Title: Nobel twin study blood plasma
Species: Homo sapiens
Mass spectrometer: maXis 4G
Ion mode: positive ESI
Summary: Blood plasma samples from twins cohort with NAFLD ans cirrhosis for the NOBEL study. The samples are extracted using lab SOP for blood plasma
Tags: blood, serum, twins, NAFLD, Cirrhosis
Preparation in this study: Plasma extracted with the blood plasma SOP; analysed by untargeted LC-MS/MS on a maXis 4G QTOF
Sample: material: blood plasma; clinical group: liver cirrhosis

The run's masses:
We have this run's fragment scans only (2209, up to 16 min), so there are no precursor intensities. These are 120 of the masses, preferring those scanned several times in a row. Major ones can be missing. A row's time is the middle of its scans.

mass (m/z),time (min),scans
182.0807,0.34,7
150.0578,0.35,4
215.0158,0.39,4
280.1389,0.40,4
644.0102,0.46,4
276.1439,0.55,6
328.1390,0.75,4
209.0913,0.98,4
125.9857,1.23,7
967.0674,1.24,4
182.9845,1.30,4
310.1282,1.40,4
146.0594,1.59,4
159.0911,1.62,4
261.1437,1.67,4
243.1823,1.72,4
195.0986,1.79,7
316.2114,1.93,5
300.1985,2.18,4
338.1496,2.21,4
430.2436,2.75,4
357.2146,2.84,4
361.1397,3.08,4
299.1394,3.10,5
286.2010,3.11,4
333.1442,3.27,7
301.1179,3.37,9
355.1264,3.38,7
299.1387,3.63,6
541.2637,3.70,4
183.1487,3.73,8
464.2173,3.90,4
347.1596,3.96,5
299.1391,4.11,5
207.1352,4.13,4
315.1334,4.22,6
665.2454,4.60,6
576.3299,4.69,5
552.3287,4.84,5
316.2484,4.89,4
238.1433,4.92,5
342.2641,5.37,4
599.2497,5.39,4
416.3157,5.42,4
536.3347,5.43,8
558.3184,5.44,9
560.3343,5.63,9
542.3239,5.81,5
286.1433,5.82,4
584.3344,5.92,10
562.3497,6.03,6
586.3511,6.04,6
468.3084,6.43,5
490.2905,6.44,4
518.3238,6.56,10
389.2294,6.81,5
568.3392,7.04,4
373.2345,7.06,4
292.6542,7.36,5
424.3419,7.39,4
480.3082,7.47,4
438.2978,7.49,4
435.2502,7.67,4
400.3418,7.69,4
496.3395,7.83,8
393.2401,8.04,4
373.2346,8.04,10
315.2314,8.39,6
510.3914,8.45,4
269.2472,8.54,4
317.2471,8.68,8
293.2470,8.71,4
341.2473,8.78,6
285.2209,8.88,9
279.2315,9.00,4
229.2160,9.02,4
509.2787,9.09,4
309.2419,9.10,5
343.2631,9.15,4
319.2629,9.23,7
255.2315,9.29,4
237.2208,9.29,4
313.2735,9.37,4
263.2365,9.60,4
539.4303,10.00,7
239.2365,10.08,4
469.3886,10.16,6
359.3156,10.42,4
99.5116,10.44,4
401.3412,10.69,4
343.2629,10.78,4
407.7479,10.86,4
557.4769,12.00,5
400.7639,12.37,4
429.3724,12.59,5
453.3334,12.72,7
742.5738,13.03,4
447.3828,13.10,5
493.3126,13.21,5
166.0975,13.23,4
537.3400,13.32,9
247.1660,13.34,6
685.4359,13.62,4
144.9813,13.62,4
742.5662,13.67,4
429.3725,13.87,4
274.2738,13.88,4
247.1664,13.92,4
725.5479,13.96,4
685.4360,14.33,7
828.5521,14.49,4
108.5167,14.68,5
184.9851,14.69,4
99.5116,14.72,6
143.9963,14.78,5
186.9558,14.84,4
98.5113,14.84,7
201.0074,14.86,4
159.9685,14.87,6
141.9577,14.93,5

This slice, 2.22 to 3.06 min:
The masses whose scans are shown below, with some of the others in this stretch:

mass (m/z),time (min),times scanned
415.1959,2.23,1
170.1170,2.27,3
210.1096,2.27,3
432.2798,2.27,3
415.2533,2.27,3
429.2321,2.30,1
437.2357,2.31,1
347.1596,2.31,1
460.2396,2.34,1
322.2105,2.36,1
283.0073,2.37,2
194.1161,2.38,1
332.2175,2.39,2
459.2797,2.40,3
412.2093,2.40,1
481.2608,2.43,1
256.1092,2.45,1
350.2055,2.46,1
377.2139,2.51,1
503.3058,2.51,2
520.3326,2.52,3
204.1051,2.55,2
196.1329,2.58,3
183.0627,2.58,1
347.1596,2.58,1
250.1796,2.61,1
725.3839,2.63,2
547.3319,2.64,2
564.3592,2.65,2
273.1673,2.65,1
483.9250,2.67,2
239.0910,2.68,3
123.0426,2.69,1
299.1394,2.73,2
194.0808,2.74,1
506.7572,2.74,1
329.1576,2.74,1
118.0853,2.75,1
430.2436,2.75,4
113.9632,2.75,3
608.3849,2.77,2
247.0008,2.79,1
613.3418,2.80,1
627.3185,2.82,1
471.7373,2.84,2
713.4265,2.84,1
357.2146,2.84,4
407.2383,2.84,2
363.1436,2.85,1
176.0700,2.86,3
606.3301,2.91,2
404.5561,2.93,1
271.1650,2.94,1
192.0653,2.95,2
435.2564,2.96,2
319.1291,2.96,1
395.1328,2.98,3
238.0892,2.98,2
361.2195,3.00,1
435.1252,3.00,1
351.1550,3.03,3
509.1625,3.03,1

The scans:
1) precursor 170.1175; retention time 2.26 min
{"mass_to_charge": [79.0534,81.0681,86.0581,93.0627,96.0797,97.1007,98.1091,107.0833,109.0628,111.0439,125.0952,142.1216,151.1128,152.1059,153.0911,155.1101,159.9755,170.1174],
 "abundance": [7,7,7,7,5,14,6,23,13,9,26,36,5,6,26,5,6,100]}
Composition C9H16NO2+; not identified further.
Annotated peaks:
- 79.0534 C6H7+ (loss of C3H9NO2)
- 96.0797 C6H10N+ (loss of C3H6O2)
- 97.1007 C7H13+ (loss of C2H3NO2)
- 111.0439 C6H7O2+ (loss of C3H9N)
- 125.0952 C8H13O+ (loss of CH3NO)
- 142.1216 C8H16NO+ (loss of CO)
- 152.1059 C9H14NO+ (loss of H2O)
- 153.0911 C9H13O2+ (loss of NH3)
- 170.1174 precursor

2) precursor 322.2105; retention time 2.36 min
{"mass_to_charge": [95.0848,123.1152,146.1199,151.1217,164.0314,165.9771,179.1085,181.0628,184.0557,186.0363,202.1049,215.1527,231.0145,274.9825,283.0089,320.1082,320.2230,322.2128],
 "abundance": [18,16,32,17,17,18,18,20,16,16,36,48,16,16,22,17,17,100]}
By mass alone: 151.1217 C9H15N2+, 95.0848 C7H11+. No formula scored well. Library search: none.

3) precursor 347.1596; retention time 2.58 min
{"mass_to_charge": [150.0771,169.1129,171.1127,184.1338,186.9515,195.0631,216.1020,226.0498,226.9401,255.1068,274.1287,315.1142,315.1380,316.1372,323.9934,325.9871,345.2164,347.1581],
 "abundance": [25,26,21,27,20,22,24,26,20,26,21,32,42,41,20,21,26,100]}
Ion formula probably C18H23N2O5+. A better scan would help confirm this.

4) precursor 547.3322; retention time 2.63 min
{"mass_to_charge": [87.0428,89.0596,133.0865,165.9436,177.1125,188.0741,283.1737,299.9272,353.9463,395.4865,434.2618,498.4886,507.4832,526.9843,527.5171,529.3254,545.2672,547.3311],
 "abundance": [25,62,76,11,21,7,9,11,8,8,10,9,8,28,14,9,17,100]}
Composition C24H51O13+; not identified further.

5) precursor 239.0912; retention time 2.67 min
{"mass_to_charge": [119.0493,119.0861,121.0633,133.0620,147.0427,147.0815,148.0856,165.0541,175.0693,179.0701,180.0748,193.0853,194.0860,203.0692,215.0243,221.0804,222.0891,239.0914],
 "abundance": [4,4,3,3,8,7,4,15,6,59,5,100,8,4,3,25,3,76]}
Likely formula C12H14O5 ([M+H]+, ion C12H15O5+).
Annotated peaks:
- 147.0427 C9H7O2+ (loss of C3H8O3)
- 165.0541 C9H9O3+ (loss of C3H6O2)
- 179.0701 C10H11O3+ (loss of C2H4O2)
- 193.0853 C11H13O3+ (loss of CH2O2)
- 221.0804 C12H13O4+ (loss of H2O)
- 239.0914 precursor
Chance of each structure for C12H14O5 [M+H]+:
- 3-carboxy-4-methyl-5-propylene-2-furanpropanoic acid, CC=Cc1oc(CCC(=O)O)c(C(=O)O)c1C, p=0.22
- 3,4-dimethyl-5-carboxyethyl-2-furanacrylic acid, Cc1c(C=CC(=O)O)oc(CCC(=O)O)c1C, p=0.05
- not listed, p=0.73

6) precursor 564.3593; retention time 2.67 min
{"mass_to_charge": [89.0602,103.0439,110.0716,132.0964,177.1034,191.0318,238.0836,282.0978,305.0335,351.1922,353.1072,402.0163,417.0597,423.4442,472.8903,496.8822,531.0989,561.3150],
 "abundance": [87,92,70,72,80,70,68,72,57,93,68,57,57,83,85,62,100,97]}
Composition C24H54NO13+; not identified further. A better scan would help confirm this. Much of the strong signal is not assigned to this ion.

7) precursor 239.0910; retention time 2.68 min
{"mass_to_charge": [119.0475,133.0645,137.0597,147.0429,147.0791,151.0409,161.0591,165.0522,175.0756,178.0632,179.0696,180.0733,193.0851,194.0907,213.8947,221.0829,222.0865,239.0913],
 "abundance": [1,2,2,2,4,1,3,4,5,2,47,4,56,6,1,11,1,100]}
Likely formula C12H14O5 ([M+H]+, ion C12H15O5+).
Annotated peaks:
- 147.0791 C10H11O+ (loss of C2H4O4)
- 161.0591 C10H9O2+ (loss of C2H6O3)
- 179.0696 C10H11O3+ (loss of C2H4O2)
- 193.0851 C11H13O3+ (loss of CH2O2)
- 239.0913 precursor
Chance of each structure for C12H14O5 [M+H]+:
- 3-carboxy-4-methyl-5-propylene-2-furanpropanoic acid, CC=Cc1oc(CCC(=O)O)c(C(=O)O)c1C, p=0.22
- 3,4-dimethyl-5-carboxyethyl-2-furanacrylic acid, Cc1c(C=CC(=O)O)oc(CCC(=O)O)c1C, p=0.05
- not listed, p=0.73

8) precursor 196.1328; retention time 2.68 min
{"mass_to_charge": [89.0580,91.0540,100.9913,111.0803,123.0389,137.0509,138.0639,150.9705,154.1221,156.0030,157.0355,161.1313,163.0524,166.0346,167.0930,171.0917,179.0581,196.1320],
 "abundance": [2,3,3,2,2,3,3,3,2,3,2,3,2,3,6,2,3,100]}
Composition C11H18NO2+; not identified further.

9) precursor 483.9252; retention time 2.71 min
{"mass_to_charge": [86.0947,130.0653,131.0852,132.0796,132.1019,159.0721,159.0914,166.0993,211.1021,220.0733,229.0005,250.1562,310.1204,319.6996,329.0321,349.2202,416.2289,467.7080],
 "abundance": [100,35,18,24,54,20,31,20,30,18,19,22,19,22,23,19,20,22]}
By mass alone: 159.0914 C10H11N2+, 132.1019 C6H14NO2+, 132.0796 C9H10N+, 131.0852 C10H11+, 130.0653 C9H8N+. Possible markers: 159.0914 (tryptophan immonium), 130.0653 (indole methylene). No formula scored well. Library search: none.

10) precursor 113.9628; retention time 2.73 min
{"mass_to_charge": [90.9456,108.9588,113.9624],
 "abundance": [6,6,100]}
Probably not a sample metabolite as such: iron adduct ion, FeC2H4NO+. A better scan would help confirm this.

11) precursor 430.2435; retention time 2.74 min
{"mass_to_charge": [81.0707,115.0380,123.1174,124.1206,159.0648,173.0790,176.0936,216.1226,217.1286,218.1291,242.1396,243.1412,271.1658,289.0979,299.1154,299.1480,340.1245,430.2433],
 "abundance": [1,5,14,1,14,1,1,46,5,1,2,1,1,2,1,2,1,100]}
[M+H]+ of C21H35NO8; best candidate, uncertain: COC(=O)CCC(=O)OCCN1C(C)(C)CC(OC(=O)CCC(=O)OC)CC1(C)C. Likely class: Carboxylic acids and derivatives. A better scan would help confirm this.
Annotated peaks:
- 115.0380 C5H7O3+
- 159.0648 C7H11O4+
- 216.1226 C10H18NO4+
- 430.2433 precursor
Chance of each structure for C21H35NO8 [M+H]+:
- COC(=O)CCC(=O)OCCN1C(C)(C)CC(OC(=O)CCC(=O)OC)CC1(C)C, p=0.62
- not listed, p=0.38

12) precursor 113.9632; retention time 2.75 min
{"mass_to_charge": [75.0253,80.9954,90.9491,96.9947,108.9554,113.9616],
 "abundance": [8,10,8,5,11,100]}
Probably not a sample metabolite as such: iron adduct ion, FeC2H4NO+. A better scan would help confirm this.

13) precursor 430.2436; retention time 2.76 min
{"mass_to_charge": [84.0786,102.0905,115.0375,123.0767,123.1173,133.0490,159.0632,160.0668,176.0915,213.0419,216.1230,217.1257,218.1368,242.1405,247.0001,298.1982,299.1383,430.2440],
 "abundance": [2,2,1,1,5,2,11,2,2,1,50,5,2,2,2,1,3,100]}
[M+H]+ of C21H35NO8; best candidate, uncertain: COC(=O)CCC(=O)OCCN1C(C)(C)CC(OC(=O)CCC(=O)OC)CC1(C)C. Likely class: Carboxylic acids and derivatives. A better scan would help confirm this.
Annotated peaks:
- 176.0915 C7H14NO4+
- 216.1230 C10H18NO4+
- 218.1368 C10H20NO4+
- 430.2440 precursor
Chance of each structure for C21H35NO8 [M+H]+:
- COC(=O)CCC(=O)OCCN1C(C)(C)CC(OC(=O)CCC(=O)OC)CC1(C)C, p=0.62
- not listed, p=0.38

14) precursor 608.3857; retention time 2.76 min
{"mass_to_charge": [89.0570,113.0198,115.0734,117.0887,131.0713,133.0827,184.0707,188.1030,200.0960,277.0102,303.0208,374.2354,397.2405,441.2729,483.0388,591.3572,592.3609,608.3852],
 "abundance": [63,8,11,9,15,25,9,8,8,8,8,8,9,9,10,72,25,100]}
Ion formula probably C26H58NO14+. A better scan would help confirm this.

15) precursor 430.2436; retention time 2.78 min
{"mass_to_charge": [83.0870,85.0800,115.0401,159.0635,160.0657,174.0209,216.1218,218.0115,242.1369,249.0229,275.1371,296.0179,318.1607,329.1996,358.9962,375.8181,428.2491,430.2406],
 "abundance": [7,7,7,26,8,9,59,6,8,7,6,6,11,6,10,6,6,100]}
Composition C21H36NO8+; not identified further. A better scan would help confirm this.

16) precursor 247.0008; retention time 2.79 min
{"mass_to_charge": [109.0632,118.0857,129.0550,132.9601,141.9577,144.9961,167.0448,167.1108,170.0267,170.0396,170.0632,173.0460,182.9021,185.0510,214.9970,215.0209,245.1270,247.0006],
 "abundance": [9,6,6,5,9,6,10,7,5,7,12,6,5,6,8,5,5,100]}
Neutral losses: SO3 to 167.0448. No formula scored well. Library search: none.

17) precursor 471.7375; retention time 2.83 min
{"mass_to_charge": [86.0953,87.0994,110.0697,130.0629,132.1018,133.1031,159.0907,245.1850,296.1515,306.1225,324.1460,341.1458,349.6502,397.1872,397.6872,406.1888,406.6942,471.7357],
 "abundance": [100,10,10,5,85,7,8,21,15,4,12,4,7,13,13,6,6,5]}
By mass alone: 159.0907 C10H11N2+, 132.1018 C6H14NO2+, 86.0953 C5H12N+. Possible markers: 86.0953 (leucine or isoleucine immonium). No formula scored well. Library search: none.

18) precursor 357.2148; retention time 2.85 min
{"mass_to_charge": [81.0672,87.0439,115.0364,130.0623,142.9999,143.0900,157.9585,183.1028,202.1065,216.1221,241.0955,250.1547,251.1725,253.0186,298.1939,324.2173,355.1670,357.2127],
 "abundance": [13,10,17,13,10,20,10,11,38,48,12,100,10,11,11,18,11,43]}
By mass alone: 87.0439 C4H7O2+. No formula scored well. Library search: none.

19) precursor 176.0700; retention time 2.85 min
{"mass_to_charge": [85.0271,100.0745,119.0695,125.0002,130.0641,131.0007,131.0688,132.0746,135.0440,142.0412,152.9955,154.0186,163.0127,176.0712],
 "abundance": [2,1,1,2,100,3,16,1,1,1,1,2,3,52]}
Likely formula C10H9NO2 ([M+H]+, ion C10H10NO2+). Likely class: Indoles and derivatives.
Annotated peaks:
- 130.0641 C9H8N+ (loss of CH2O2)
- 176.0712 precursor
Chance of each structure for C10H9NO2 [M+H]+:
- Indole-3-acetic acid, O=C(O)Cc1c[nH]c2ccccc12, p=0.38
- not listed, p=0.62

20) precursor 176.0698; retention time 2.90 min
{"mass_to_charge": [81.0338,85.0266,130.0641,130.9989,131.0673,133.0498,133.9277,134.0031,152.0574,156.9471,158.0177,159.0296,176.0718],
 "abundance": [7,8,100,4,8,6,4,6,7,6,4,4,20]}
Likely formula C10H9NO2 ([M+H]+, ion C10H10NO2+).
Annotated peaks:
- 81.0338 C5H5O+ (loss of C5H5NO)
- 130.0641 C9H8N+ (loss of CH2O2)
- 176.0718 precursor
Chance of each structure for C10H9NO2 [M+H]+:
- Indole-3-acetic acid, O=C(O)Cc1c[nH]c2ccccc12, p=0.14
- 3,4-dihydroisoquinoline-3-carboxylic acid, O=C(O)C1Cc2ccccc2C=N1, p=0.04
- not listed, p=0.82

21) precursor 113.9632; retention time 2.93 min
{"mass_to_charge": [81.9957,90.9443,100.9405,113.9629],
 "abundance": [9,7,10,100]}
Probably not a sample metabolite as such: iron adduct ion, FeC2H4NO+. A better scan would help confirm this.

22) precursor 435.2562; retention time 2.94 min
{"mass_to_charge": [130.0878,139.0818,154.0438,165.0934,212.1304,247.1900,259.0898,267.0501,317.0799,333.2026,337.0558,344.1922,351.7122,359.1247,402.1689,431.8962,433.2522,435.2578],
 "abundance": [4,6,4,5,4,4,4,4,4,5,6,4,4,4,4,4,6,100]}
Neutral losses: C3H9NO2 to 344.1922. No formula scored well. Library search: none.

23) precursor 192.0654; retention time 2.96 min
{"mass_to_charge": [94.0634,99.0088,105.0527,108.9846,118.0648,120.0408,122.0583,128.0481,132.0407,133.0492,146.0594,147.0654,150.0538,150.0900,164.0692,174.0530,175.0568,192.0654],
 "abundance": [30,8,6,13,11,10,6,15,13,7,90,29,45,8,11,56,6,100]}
Likely formula C10H9NO3 ([M+H]+, ion C10H10NO3+). A better scan would help confirm this.
Annotated peaks:
- 118.0648 C8H8N+ (loss of C2H2O3)
- 128.0481 C9H6N+ (loss of CH2O2 + H2O)
- 146.0594 C9H8NO+ (loss of CH2O2)
- 150.0538 C8H8NO2+ (loss of C2H2O)
- 164.0692 C9H10NO2+ (loss of CO)
- 192.0654 precursor
Chance of each structure for C10H9NO3 [M+H]+:
- (2-oxo-2,3-dihydro-1H-indol-3-yl)acetic acid, O=C(O)CC1C(O)=Nc2ccccc21, p=0.24
- 2-oxo-1,2,3,4-tetrahydroquinoline-4-carboxylic acid, O=C(O)C1CC(O)=Nc2ccccc21, p=0.03
- not listed, p=0.73

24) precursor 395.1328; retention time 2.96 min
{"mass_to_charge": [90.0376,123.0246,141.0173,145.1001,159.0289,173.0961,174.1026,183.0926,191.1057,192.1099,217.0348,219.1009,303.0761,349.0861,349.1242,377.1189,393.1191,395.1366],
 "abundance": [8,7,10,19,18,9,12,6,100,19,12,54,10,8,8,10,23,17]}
Ion formula probably C19H23O9+.
Annotated peaks:
- 141.0173 C6H5O4+
- 145.1001 C11H13+
- 159.0289 C6H7O5+
- 173.0961 C12H13O+
- 174.1026 C12H14O+•
- 191.1057 C12H15O2+
- 219.1009 C13H15O3+ (loss of C6H8O6)
- 395.1366 precursor

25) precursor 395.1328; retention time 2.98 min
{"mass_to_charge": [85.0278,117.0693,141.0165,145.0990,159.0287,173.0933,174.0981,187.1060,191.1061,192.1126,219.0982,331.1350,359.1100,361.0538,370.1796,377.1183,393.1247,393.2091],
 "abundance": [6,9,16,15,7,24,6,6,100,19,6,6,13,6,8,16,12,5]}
Ion formula probably C19H23O9+.
Annotated peaks:
- 85.0278 C4H5O2+
- 117.0693 C9H9+
- 159.0287 C6H7O5+
- 191.1061 C12H15O2+
- 359.1100 C19H19O7+ (loss of 2 H2O)

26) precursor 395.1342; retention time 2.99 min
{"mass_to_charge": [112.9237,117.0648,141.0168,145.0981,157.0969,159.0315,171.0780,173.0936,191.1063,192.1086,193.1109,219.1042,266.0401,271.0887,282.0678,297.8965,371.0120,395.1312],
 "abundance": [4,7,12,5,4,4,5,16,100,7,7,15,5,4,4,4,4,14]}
Composition C19H23O9+; not identified further. A better scan would help confirm this.
Annotated peaks:
- 141.0168 C6H5O4+
- 191.1063 C12H15O2+
- 395.1312 precursor
Chance of each structure for C19H24O10 [M+H-H2O]+:
- CC(Cc1ccc(C(C)C(=O)OC2OC(C(=O)O)C(O)C(O)C2O)cc1)C(=O)O, p=0.15
- not listed, p=0.85

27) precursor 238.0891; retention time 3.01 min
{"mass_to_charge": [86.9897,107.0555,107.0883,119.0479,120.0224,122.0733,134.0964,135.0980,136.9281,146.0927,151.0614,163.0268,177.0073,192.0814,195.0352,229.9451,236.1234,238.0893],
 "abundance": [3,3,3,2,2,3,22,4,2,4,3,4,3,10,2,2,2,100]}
Ion formula probably C12H16NO2S+.

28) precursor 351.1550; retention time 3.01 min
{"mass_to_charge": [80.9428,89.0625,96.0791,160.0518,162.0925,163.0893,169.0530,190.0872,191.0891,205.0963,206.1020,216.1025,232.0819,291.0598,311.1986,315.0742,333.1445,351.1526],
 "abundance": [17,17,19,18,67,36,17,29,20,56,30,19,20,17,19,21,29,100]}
Neutral losses: H2O to 333.1445, C6H10O4 to 205.0963. No formula scored well. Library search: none.

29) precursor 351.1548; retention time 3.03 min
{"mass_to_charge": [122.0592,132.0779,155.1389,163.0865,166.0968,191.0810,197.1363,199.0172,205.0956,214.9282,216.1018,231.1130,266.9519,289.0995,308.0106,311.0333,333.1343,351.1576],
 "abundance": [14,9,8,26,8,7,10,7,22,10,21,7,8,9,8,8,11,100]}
Neutral losses: C6H10O4 to 205.0956. By mass alone: 166.0968 C8H12N3O+. No formula scored well. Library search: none.

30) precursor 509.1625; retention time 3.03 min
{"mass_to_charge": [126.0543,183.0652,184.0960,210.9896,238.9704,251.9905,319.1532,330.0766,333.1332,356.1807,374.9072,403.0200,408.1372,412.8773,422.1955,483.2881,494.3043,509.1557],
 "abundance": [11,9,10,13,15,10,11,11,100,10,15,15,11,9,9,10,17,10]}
Ion formula probably C22H30NaO12+.
Annotated peaks:
- 183.0652 C9H11O4+
- 319.1532 C18H23O5+ (loss of C4H7NaO7)
- 333.1332 C18H21O6+ (loss of C4H9NaO6)
- 408.1372 C18H25NaO9+•
- 509.1557 precursor

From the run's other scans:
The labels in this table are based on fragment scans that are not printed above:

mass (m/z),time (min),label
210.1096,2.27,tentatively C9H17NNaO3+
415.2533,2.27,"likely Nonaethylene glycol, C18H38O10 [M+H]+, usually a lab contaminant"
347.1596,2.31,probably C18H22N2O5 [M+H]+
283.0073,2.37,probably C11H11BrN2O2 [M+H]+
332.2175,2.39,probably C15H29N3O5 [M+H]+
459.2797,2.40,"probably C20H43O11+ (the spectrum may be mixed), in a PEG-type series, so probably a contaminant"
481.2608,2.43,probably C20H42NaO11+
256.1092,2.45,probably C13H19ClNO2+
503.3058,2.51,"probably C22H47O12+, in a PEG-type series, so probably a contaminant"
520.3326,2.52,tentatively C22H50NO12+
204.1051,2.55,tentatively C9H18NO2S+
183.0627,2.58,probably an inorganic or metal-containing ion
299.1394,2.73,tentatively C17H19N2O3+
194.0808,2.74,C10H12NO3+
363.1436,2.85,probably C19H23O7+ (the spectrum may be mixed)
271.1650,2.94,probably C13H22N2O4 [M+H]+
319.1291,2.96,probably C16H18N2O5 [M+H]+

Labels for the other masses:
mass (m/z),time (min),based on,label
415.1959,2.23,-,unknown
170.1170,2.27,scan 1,C9H16NO2+
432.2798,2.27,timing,"probably [M+NH4]+ of the molecule that gives 415.2533 (likely Nonaethylene glycol), usually a lab contaminant"
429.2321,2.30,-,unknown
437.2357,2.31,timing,"probably [M+Na]+ of the molecule that gives 415.2533 (likely Nonaethylene glycol), usually a lab contaminant"
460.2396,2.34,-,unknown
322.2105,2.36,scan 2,unknown
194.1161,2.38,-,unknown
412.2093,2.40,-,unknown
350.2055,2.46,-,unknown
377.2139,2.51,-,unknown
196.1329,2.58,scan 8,probably C11H18NO2+
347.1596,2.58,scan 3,tentatively C18H23N2O5+
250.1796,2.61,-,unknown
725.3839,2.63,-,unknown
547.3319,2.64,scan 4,"probably C24H51O13+, in a PEG-type series, so probably a contaminant"
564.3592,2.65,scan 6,probably C24H54NO13+ (the spectrum may be mixed)
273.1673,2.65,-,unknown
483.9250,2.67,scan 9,unknown
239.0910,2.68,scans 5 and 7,probably C12H14O5 [M+H]+
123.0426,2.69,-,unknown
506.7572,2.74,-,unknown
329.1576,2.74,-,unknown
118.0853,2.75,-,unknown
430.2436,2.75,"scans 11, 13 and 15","tentatively COC(=O)CCC(=O)OCCN1C(C)(C)CC(OC(=O)CCC(=O)OC)CC1(C)C, C21H35NO8 [M+H]+, usually a lab contaminant"
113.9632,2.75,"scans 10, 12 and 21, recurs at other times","probably an iron adduct ion (perhaps background, or a peak's tail)"
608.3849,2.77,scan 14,tentatively C26H58NO14+
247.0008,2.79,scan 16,unknown
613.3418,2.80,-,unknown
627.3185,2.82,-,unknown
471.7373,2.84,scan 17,unknown
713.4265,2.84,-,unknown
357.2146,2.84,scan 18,unknown
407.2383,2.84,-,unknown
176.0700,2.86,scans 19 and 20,probably C10H9NO2 [M+H]+
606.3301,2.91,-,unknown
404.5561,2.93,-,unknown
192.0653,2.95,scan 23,probably C10H9NO3 [M+H]+
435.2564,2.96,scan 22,unknown
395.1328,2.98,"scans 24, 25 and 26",tentatively C19H23O9+
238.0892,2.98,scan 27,tentatively C12H16NO2S+
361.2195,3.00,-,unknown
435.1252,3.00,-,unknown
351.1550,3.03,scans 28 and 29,unknown
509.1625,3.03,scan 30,tentatively C22H30NaO12+

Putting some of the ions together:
- At 2.27 min, 3 masses probably come from one molecule, likely Nonaethylene glycol (C18H38O10), usually a lab contaminant: 415.2533 [M+H]+, 437.2357 [M+Na]+ and 432.2798 [M+NH4]+.